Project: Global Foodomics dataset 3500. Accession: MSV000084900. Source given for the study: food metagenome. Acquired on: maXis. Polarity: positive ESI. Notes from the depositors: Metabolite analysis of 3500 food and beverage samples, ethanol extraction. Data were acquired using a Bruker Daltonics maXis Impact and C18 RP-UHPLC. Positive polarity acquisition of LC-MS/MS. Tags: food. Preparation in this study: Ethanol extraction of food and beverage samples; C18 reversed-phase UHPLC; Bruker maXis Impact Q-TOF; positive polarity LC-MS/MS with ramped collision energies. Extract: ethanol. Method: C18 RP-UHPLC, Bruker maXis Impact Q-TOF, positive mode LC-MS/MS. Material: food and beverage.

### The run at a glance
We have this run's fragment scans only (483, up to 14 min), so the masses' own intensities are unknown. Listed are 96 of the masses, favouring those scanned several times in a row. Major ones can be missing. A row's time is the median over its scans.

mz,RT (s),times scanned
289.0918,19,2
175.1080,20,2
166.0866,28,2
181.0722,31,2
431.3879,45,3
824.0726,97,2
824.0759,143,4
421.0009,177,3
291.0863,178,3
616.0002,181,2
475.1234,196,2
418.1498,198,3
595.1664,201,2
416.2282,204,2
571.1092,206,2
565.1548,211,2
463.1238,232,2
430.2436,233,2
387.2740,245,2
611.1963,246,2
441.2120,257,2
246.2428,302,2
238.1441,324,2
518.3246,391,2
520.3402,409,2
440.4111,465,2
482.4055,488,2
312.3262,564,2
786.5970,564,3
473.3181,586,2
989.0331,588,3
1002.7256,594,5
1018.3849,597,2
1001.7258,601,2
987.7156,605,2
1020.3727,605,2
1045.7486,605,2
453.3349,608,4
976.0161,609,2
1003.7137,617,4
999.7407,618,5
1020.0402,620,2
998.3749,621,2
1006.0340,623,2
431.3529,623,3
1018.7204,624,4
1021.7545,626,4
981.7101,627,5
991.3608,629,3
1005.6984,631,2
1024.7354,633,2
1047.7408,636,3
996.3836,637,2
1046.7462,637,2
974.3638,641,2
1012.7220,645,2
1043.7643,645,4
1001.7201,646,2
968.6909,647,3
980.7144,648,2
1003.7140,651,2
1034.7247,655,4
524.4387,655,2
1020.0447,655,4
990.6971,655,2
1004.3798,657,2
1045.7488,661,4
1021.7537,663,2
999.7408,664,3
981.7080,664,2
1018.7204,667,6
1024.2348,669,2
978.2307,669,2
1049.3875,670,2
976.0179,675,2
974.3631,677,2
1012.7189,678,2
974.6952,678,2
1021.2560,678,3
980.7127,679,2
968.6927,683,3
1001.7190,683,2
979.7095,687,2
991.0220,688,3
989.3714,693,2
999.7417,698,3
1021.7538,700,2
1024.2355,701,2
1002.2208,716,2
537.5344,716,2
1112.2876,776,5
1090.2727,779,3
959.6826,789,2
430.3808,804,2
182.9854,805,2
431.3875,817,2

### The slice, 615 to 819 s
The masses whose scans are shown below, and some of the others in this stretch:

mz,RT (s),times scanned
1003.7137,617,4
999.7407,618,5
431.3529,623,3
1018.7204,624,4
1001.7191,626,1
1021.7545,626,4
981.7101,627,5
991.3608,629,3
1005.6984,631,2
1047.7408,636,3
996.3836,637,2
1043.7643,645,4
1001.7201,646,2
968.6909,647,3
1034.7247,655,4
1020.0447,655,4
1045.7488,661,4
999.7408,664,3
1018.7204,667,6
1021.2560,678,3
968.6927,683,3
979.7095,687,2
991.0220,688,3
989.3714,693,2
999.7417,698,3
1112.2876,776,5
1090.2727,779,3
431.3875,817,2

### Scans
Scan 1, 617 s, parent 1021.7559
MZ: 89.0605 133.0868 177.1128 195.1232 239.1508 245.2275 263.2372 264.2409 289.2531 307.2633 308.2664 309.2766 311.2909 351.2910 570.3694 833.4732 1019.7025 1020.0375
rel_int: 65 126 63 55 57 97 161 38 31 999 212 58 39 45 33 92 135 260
Small ions: 89.0605 C4H9O2+.

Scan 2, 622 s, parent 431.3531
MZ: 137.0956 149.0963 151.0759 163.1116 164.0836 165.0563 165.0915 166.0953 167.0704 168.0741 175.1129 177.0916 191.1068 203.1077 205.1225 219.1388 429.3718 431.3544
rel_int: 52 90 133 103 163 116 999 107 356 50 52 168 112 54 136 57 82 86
Best ion formula, uncertain: C28H47O3+. A better scan would help confirm this. (p = 0.68).
Annotated peaks:
  137.0956 C9H13O+
  149.0963 C10H13O+
  151.0759 C9H11O2+
  163.1116 C11H15O+
  164.0836 C10H12O2+•
  165.0915 C10H13O2+
  167.0704 C9H11O3+
  175.1129 C12H15O+
  177.0916 C11H13O2+
  191.1068 C12H15O2+
  203.1077 C13H15O2+
  205.1225 C13H17O2+
  219.1388 C14H19O2+
  431.3544 precursor
Chance of each structure for C28H46O3 [M+H]+:
  CC1=C(C)C2=C(CCC(C)(CCCC(C)CCCC(C)CCCC(C)C)O2)C(=O)C1=O, p=0.07
  CC(=CCC1=C(O)C(C)=C(C)C(=O)C1=O)CCCC(C)CCCC(C)CCCC(C)C, p=0.04
  Cc1c(O)cc2c(c1C)OC(C)(CCCC(C)CCCC(C)CCCC(C)C)CC2=O, p=0.03
  other, p=0.86

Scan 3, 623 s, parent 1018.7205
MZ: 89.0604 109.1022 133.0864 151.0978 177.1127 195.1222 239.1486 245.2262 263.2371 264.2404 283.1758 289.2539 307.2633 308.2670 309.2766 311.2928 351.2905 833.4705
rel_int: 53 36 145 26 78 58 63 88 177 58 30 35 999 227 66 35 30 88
Small ions: 89.0604 C4H9O2+.

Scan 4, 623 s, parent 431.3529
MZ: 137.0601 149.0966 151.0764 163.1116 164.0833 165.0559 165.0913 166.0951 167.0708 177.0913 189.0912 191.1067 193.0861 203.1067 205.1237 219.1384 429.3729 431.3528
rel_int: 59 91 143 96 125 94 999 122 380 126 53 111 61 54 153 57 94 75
Best ion formula, uncertain: C28H47O3+. A better scan would help confirm this. (p = 0.70).
Annotated peaks:
  137.0601 C8H9O2+
  149.0966 C10H13O+
  151.0764 C9H11O2+
  163.1116 C11H15O+
  164.0833 C10H12O2+•
  165.0559 C9H9O3+
  165.0913 C10H13O2+
  167.0708 C9H11O3+
  177.0913 C11H13O2+
  189.0912 C12H13O2+
  191.1067 C12H15O2+
  193.0861 C11H13O3+
  203.1067 C13H15O2+
  205.1237 C13H17O2+
  219.1384 C14H19O2+
  431.3528 precursor
Chance of each structure for C28H46O3 [M+H]+:
  CC1=C(C)C2=C(CCC(C)(CCCC(C)CCCC(C)CCCC(C)C)O2)C(=O)C1=O, p=0.07
  CC(=CCC1=C(O)C(C)=C(C)C(=O)C1=O)CCCC(C)CCCC(C)CCCC(C)C, p=0.04
  Cc1c(O)cc2c(c1C)OC(C)(CCCC(C)CCCC(C)CCCC(C)C)CC2=O, p=0.03
  other, p=0.86

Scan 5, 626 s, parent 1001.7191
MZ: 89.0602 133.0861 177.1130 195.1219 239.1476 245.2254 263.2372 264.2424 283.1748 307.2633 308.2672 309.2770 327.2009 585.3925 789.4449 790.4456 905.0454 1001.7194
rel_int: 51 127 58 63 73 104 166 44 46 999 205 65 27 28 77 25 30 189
Small ions: 89.0602 C4H9O2+.

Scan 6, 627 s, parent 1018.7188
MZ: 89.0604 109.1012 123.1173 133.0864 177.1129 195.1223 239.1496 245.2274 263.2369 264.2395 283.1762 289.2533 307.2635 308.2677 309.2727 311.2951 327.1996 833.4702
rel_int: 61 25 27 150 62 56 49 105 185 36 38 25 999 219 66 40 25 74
Small ions: 89.0604 C4H9O2+.

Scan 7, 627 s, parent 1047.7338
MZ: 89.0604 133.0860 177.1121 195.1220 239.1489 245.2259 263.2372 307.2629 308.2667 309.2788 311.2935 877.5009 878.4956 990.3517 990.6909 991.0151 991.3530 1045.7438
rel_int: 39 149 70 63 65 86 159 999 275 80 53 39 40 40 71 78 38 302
Best ion formula, uncertain: C58H104NaO14+. This ion alone may not settle the call. (p = 0.65).
Annotated peaks:
  309.2788 C20H37O2+

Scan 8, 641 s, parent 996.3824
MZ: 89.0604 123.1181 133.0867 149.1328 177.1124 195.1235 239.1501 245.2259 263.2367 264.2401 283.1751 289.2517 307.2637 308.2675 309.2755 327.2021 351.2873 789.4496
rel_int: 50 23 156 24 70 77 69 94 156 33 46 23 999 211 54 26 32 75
Small ions: 89.0604 C4H9O2+.

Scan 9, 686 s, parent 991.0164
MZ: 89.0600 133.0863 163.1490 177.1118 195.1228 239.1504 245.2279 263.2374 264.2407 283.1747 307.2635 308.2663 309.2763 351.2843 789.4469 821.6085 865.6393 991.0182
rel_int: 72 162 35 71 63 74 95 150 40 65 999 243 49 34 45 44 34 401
Small ions: 89.0600 C4H9O2+.

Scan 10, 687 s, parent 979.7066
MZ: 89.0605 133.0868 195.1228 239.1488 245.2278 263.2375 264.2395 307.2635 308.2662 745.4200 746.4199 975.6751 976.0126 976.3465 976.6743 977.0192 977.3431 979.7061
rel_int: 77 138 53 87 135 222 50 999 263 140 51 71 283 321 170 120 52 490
Small ions: 89.0605 C4H9O2+.

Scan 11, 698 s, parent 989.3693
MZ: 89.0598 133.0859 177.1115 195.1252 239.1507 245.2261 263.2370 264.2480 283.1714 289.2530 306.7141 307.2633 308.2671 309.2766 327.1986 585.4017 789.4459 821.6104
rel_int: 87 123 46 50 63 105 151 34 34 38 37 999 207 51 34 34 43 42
Small ions: 89.0598 C4H9O2+.

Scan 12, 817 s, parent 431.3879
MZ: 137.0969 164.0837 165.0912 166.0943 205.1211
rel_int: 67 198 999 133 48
alpha-Tocopherol, Cc1c(C)c2c(c(C)c1O)CCC(C)(CCCC(C)CCCC(C)CCCC(C)C)O2 or a close isomer (C29H50O2, [M+H]+). (p = 0.94). Class: Prenol lipids.
Annotated peaks:
  137.0969 C9H13O+
  164.0837 C10H12O2+•
  165.0912 C10H13O2+

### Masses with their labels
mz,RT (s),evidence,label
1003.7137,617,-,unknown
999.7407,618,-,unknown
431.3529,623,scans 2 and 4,tentatively C28H47O3+
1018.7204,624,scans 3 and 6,unknown
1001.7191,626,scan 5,unknown
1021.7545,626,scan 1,unknown
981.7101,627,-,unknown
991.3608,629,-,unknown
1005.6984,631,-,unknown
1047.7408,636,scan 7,tentatively C58H104NaO14+
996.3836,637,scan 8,unknown
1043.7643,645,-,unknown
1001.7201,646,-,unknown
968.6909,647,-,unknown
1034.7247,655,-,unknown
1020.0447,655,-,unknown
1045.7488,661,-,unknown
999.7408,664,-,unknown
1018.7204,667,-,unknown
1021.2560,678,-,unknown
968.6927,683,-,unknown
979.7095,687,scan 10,unknown
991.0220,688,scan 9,unknown
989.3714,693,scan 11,unknown
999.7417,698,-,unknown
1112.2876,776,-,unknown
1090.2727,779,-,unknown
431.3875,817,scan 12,"alpha-Tocopherol or an isomer, C29H50O2 [M+H]+"